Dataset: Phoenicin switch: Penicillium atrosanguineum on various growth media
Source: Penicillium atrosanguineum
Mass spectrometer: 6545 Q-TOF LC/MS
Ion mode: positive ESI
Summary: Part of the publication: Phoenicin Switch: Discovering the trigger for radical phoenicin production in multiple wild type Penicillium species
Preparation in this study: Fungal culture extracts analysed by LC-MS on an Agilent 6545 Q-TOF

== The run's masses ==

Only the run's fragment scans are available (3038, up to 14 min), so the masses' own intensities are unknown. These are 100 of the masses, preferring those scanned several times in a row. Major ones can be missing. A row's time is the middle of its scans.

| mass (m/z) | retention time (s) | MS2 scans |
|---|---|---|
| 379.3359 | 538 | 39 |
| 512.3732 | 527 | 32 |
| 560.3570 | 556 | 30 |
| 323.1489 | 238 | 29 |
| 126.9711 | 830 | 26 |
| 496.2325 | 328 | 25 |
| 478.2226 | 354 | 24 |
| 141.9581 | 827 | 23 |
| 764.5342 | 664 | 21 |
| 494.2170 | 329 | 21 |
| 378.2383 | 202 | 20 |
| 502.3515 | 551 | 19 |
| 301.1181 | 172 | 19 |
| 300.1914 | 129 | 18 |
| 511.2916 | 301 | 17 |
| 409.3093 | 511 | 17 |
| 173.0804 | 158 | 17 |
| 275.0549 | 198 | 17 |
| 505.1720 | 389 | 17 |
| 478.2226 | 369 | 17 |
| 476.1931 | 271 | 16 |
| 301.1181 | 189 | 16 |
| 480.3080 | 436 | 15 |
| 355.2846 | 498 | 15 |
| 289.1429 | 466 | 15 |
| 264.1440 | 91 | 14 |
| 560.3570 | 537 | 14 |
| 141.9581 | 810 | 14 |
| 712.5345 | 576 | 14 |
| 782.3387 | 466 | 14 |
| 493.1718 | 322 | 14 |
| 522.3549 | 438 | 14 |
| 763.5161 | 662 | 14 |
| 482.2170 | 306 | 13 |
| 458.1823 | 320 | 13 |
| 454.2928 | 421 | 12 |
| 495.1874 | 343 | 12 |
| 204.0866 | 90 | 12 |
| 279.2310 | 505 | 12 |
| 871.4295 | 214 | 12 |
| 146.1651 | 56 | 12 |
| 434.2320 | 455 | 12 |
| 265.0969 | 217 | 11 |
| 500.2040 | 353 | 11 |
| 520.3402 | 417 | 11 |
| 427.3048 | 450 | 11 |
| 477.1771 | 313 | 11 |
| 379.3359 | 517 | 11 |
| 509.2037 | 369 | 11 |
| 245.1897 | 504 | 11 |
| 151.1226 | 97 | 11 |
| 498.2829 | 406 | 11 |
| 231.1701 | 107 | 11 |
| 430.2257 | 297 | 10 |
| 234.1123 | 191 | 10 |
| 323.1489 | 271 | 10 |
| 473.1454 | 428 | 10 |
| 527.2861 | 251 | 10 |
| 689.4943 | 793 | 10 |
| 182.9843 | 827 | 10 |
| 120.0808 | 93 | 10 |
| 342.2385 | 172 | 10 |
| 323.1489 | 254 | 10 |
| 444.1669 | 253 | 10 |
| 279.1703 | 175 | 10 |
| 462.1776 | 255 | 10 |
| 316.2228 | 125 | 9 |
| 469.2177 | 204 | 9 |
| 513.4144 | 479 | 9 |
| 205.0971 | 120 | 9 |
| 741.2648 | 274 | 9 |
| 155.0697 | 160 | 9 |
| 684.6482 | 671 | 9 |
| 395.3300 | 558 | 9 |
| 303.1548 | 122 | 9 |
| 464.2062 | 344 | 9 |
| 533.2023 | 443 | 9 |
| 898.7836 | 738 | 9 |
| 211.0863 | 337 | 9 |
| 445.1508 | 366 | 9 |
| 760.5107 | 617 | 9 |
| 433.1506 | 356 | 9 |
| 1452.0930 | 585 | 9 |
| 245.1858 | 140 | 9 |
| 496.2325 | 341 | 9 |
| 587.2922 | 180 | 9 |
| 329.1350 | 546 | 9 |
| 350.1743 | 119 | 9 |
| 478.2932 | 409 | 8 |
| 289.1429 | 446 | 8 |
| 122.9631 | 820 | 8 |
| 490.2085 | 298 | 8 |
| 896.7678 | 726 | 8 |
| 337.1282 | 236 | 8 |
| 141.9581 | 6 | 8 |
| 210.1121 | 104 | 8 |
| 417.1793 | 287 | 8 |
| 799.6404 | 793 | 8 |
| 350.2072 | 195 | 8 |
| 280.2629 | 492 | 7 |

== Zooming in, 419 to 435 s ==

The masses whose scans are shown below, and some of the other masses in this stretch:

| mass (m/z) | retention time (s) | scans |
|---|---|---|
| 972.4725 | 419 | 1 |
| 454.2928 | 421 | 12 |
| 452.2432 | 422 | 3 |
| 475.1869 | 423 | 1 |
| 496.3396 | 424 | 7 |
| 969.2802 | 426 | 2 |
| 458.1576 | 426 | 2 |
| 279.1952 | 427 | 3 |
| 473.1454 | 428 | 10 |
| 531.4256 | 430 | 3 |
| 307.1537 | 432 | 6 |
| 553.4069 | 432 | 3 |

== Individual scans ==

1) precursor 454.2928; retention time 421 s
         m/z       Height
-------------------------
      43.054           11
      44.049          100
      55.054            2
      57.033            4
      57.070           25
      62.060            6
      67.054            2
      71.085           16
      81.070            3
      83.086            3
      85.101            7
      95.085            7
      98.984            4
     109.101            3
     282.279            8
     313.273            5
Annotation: A weak lead: LPE 16:0, C21H44NO7P, [M+H]+.
Peaks: 313.273 C19H37O3+; 282.279 C18H36NO+; 95.085 C7H11+; 85.101 C6H13+; 71.085 C5H11+; 62.060 C2H8NO+; 57.070 C4H9+; 44.049 C2H6N+; 43.054 C3H7+

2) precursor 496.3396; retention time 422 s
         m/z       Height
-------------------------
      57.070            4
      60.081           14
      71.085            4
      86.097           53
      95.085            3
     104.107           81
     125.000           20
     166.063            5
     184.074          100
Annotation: Fragments are those of a lysophosphatidylcholine. Mass fits LPC 16:0, C24H50NO7P, as [M+H]+.
Peaks: 184.074 C5H15NO4P+; 166.063 C5H13NO3P+; 125.000 C2H6O4P+; 104.107 C5H14NO+; 86.097 C5H12N+; 71.085 C5H11+; 60.081 C3H10N+; 57.070 C4H9+

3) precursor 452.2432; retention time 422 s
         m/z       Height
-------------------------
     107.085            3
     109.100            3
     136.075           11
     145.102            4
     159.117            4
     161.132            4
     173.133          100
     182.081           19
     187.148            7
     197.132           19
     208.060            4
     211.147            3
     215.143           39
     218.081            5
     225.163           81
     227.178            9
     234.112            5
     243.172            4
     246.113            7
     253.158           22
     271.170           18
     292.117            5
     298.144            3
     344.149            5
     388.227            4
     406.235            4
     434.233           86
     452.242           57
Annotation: Composition C27H34NO5+; not identified further. Class: Carboxylic acids and derivatives.
Peaks: 452.242 precursor; 434.233 C27H32NO4+ (H2O lost); 388.227 C26H30NO2+ (CH2O2 + H2O lost); 344.149 C19H22NO5+; 271.170 C18H23O2+; 253.158 C18H21O+; 246.113 C14H16NO3+; 234.112 C13H16NO3+; 227.178 C17H23+; 225.163 C17H21+; 218.081 C12H12NO3+; 215.143 C15H19O+; 197.132 C15H17+; 187.148 C14H19+; 182.081 C9H12NO3+; 173.133 C13H17+; 159.117 C12H15+; 136.075 C8H10NO+

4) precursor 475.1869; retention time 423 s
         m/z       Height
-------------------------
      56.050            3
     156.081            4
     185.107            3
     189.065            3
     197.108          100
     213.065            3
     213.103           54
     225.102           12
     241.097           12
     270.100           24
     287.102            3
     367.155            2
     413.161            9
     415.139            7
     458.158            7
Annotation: Tentative formulas, best first: C22H32N2NaO6S+ 0.15. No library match.

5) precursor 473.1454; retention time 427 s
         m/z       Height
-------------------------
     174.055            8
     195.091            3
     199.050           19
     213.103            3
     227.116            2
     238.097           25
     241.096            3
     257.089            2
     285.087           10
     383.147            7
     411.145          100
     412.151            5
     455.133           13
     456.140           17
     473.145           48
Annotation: Composition C25H21N4O6+; not identified further.
Peaks: 473.145 precursor; 411.145 C24H19N4O3+ (CH2O3 lost); 285.087 C15H13N2O4+; 238.097 C14H12N3O+; 199.050 C11H7N2O2+; 174.055 C10H8NO2+

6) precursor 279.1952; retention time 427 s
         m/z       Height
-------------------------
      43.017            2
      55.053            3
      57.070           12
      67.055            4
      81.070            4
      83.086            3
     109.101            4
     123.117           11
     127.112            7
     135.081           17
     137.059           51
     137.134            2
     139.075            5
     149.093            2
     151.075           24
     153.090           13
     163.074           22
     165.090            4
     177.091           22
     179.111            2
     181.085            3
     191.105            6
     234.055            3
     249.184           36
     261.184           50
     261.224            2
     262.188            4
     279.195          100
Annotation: Composition C17H27O3+; not identified further.
Peaks: 279.195 precursor; 261.184 C17H25O2+ (H2O lost); 249.184 C16H25O2+ (CH2O lost); 177.091 C11H13O2+; 153.090 C9H13O2+; 151.075 C9H11O2+; 139.075 C8H11O2+; 137.059 C8H9O2+; 135.081 C9H11O+; 127.112 C8H15O+; 123.117 C9H15+; 109.101 C8H13+; 83.086 C6H11+; 81.070 C6H9+; 57.070 C4H9+; 55.053 C4H7+

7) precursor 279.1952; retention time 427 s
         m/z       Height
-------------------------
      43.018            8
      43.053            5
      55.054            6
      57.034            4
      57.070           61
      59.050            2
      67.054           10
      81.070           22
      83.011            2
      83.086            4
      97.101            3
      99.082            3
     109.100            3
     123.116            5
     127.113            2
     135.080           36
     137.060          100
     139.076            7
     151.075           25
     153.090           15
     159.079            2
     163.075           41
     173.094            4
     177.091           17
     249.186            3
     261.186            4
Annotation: Composition C17H27O3+; not identified further.
Peaks: 177.091 C11H13O2+; 163.075 C10H11O2+; 153.090 C9H13O2+; 151.075 C9H11O2+; 139.076 C8H11O2+; 137.060 C8H9O2+; 135.080 C9H11O+; 123.116 C9H15+; 81.070 C6H9+; 67.054 C5H7+; 57.070 C4H9+; 55.054 C4H7+; 43.018 C2H3O+

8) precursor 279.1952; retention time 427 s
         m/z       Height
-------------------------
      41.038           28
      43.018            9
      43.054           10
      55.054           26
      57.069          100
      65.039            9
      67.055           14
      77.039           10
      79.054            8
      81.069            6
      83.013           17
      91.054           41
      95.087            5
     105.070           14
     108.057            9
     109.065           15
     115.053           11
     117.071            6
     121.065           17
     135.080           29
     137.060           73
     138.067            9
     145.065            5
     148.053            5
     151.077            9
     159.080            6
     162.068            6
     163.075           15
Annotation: Ion C17H27O3+, likely [M+H]+ of C17H26O3; structure open.
Peaks: 163.075 C10H11O2+; 145.065 C10H9O+; 137.060 C8H9O2+; 135.080 C9H11O+; 121.065 C8H9O+; 115.053 C9H7+; 109.065 C7H9O+; 105.070 C8H9+; 91.054 C7H7+; 83.013 C4H3O2+; 81.069 C6H9+; 79.054 C6H7+; 77.039 C6H5+; 67.055 C5H7+; 65.039 C5H5+; 57.069 C4H9+; 55.054 C4H7+; 43.054 C3H7+; 43.018 C2H3O+; 41.038 C3H5+

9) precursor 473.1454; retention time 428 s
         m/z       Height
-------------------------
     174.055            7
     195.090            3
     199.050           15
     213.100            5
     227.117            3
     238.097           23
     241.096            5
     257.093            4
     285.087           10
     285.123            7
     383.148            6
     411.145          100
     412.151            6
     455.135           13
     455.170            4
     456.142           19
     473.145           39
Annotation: Composition C25H21N4O6+; not identified further.
Peaks: 473.145 precursor; 456.142 C25H20N4O5+•; 455.135 C25H19N4O5+ (H2O lost); 411.145 C24H19N4O3+ (CH2O3 lost); 285.087 C15H13N2O4+; 257.093 C14H13N2O3+; 241.096 C14H13N2O2+; 238.097 C14H12N3O+; 199.050 C11H7N2O2+; 174.055 C10H8NO2+

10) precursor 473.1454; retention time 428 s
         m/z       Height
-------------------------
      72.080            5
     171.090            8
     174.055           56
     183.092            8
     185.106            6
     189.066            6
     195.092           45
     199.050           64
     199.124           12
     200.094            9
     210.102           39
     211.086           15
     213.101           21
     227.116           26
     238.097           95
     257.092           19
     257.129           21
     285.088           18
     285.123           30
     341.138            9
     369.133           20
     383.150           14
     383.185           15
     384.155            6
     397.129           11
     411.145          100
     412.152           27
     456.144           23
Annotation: Ion C25H21N4O6+, likely [M+H]+ of C25H20N4O6; structure open. Class: Carboxylic acids and derivatives.
Peaks: 412.152 C24H20N4O3+•; 411.145 C24H19N4O3+ (CH2O3 lost); 397.129 C23H17N4O3+ (C2H4O3 lost); 383.150 C23H19N4O2+ (C2H2O4 lost); 257.092 C14H13N2O3+; 238.097 C14H12N3O+; 211.086 C13H11N2O+; 210.102 C13H12N3+; 199.124 C13H15N2+; 199.050 C11H7N2O2+; 195.092 C13H11N2+; 189.066 C10H9N2O2+; 185.106 C12H13N2+; 183.092 C12H11N2+; 174.055 C10H8NO2+; 72.080 C4H10N+

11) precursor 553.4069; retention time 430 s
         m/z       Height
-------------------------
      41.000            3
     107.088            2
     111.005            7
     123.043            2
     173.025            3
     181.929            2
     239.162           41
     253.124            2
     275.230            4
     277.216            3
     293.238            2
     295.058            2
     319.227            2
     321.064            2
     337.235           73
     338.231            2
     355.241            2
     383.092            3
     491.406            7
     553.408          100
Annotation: Ion C30H58NaO7+, likely [M+Na]+ of C30H58O7; structure open.
Peaks: 553.408 precursor; 491.406 C29H56NaO4+ (CH2O3 lost); 337.235 C18H34NaO4+; 277.216 C18H29O2+; 239.162 C12H24NaO3+; 111.005 C3H4NaO3+; 41.000 H2NaO+

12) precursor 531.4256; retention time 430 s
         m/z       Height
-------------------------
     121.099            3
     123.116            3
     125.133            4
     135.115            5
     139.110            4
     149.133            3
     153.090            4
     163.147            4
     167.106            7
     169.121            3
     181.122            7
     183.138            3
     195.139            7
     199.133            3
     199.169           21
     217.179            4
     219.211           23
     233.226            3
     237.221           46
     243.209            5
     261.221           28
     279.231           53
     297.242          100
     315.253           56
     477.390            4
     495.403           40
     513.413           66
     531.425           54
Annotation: Appears at about the same time as scan 11, and together they fit one molecule, C30H58O7, as [M+Na]+ there and [M+H]+ here. So this ion is probably C30H59O7+.
Peaks: 531.425 precursor; 513.413 C30H57O6+ (H2O lost); 495.403 C30H55O5+ (2 H2O lost); 315.253 C18H35O4+; 297.242 C18H33O3+; 279.231 C18H31O2+; 261.221 C18H29O+; 237.221 C16H29O+; 219.211 C16H27+; 217.179 C12H25O3+; 199.169 C12H23O2+; 195.139 C12H19O2+; 181.122 C11H17O2+; 167.106 C10H15O2+

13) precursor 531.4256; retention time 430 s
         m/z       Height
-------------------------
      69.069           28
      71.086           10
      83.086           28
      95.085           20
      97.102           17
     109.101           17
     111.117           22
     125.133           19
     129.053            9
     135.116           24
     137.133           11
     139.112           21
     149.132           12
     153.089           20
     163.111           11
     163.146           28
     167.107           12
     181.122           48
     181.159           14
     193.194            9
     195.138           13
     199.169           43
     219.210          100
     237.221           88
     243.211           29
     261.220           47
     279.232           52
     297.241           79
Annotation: Comes out with scan 11, and together they fit one molecule, C30H58O7, as [M+Na]+ there and [M+H]+ here. The ion is then C30H59O7+.
Peaks: 297.241 C18H33O3+; 279.232 C18H31O2+; 261.220 C18H29O+; 243.211 C18H27+; 237.221 C16H29O+; 219.210 C16H27+; 199.169 C12H23O2+; 195.138 C12H19O2+; 181.159 C12H21O+; 181.122 C11H17O2+; 167.107 C10H15O2+; 163.111 C11H15O+; 149.132 C11H17+; 139.112 C9H15O+; 137.133 C10H17+; 135.116 C10H15+; 125.133 C9H17+; 111.117 C8H15+; 109.101 C8H13+; 97.102 C7H13+; 95.085 C7H11+; 83.086 C6H11+; 71.086 C5H11+; 69.069 C5H9+

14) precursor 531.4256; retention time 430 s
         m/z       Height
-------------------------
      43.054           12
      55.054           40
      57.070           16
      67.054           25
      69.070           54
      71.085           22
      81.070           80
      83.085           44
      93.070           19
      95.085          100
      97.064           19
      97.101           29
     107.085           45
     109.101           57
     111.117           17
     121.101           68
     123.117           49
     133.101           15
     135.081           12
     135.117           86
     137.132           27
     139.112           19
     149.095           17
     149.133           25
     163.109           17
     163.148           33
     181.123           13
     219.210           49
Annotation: Appears at about the same time as scan 11, and together they fit one molecule, C30H58O7, as [M+Na]+ there and [M+H]+ here. So this ion is probably C30H59O7+.
Peaks: 219.210 C16H27+; 163.148 C12H19+; 149.133 C11H17+; 149.095 C10H13O+; 139.112 C9H15O+; 137.132 C10H17+; 135.117 C10H15+; 135.081 C9H11O+; 133.101 C10H13+; 123.117 C9H15+; 121.101 C9H13+; 111.117 C8H15+; 109.101 C8H13+; 107.085 C8H11+; 97.101 C7H13+; 97.064 C6H9O+; 95.085 C7H11+; 93.070 C7H9+; 83.085 C6H11+; 81.070 C6H9+; 71.085 C5H11+; 69.070 C5H9+; 67.054 C5H7+; 57.070 C4H9+; 55.054 C4H7+; 43.054 C3H7+

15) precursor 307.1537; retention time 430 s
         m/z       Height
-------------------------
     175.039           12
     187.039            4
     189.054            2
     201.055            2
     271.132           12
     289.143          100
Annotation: Ion C17H23O5+, likely [M+H]+ of C17H22O5; structure open.
Peaks: 289.143 C17H21O4+ (H2O lost); 271.132 C17H19O3+ (2 H2O lost); 175.039 C10H7O3+

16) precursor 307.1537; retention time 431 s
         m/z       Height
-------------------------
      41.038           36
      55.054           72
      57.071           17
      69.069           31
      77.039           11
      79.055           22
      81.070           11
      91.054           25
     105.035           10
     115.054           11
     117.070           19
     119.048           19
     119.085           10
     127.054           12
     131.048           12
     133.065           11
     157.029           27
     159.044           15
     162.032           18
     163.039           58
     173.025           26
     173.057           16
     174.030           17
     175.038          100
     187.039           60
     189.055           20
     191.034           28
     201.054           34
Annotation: Ion C17H23O5+, likely [M+H]+ of C17H22O5; structure open.
Peaks: 191.034 C10H7O4+; 189.055 C11H9O3+; 175.038 C10H7O3+; 174.030 C10H6O3+•; 163.039 C9H7O3+; 159.044 C10H7O2+; 133.065 C9H9O+; 127.054 C10H7+; 119.085 C9H11+; 117.070 C9H9+; 115.054 C9H7+; 91.054 C7H7+; 81.070 C6H9+; 79.055 C6H7+; 77.039 C6H5+; 69.069 C5H9+; 55.054 C4H7+; 41.038 C3H5+
Candidates for C17H22O5 [M+H]+, with the chance of each: CCCCCCCC1CC2=CC(=O)C(C(=O)O)=C(O)C2=CO1 (0.15); not listed (0.85)

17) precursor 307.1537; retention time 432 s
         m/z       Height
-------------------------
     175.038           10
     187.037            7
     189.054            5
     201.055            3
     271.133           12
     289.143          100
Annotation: Ion C17H23O5+, likely [M+H]+ of C17H22O5; structure open.
Peaks: 289.143 C17H21O4+ (H2O lost); 271.133 C17H19O3+ (2 H2O lost); 189.054 C11H9O3+; 175.038 C10H7O3+

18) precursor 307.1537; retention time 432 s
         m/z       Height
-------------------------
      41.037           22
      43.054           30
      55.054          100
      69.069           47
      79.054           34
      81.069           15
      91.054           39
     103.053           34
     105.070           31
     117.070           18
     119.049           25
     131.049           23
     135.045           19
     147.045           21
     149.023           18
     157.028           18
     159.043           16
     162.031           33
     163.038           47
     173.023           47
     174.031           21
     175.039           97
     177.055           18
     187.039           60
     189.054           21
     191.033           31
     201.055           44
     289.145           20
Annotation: Ion C17H23O5+, likely [M+H]+ of C17H22O5; structure open.
Peaks: 191.033 C10H7O4+; 189.054 C11H9O3+; 177.055 C10H9O3+; 175.039 C10H7O3+; 174.031 C10H6O3+•; 163.038 C9H7O3+; 162.031 C9H6O3+•; 159.043 C10H7O2+; 149.023 C8H5O3+; 147.045 C9H7O2+; 131.049 C9H7O+; 119.049 C8H7O+; 117.070 C9H9+; 105.070 C8H9+; 103.053 C8H7+; 91.054 C7H7+; 81.069 C6H9+; 79.054 C6H7+; 69.069 C5H9+; 55.054 C4H7+; 43.054 C3H7+
Candidates for C17H22O5 [M+H]+, with the chance of each: CCCCCCCC1CC2=CC(=O)C(C(=O)O)=C(O)C2=CO1 (0.15); not listed (0.85)

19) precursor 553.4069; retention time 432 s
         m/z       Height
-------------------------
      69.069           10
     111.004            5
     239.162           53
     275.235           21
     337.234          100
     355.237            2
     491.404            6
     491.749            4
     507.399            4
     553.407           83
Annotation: Ion C30H58NaO7+, likely [M+Na]+ of C30H58O7; structure open. Class: Fatty Acyls.
Peaks: 553.407 precursor; 337.234 C18H34NaO4+; 239.162 C12H24NaO3+; 111.004 C3H4NaO3+

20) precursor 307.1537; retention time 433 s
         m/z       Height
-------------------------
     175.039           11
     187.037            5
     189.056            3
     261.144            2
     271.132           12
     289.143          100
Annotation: Ion C17H23O5+, likely [M+H]+ of C17H22O5; structure open.
Peaks: 289.143 C17H21O4+ (H2O lost); 271.132 C17H19O3+ (2 H2O lost); 175.039 C10H7O3+

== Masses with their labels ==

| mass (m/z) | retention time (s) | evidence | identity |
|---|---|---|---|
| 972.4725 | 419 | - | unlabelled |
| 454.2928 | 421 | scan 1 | tentatively LPE 16:0, C21H44NO7P [M+H]+ |
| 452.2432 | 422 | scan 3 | C27H34NO5+ |
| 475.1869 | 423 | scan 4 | unlabelled |
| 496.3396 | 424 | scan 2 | LPC 16:0, C24H50NO7P [M+H]+ |
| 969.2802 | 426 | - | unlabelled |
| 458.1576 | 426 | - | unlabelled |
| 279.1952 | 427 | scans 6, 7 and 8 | probably C17H26O3 [M+H]+ |
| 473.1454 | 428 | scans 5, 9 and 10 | probably C25H20N4O6 [M+H]+ |
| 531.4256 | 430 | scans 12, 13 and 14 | probably C30H58O7 [M+H]+ |
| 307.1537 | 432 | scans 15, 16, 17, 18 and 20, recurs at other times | probably C17H22O5 [M+H]+ (perhaps background, or a peak's tail) |
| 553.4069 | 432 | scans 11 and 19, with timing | probably [M+Na]+ of the molecule that gives 531.4256 (C30H58O7) |

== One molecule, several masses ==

- At 430 s, 2 masses probably come from one molecule, C30H58O7: 531.4256 [M+H]+ and 553.4069 [M+Na]+.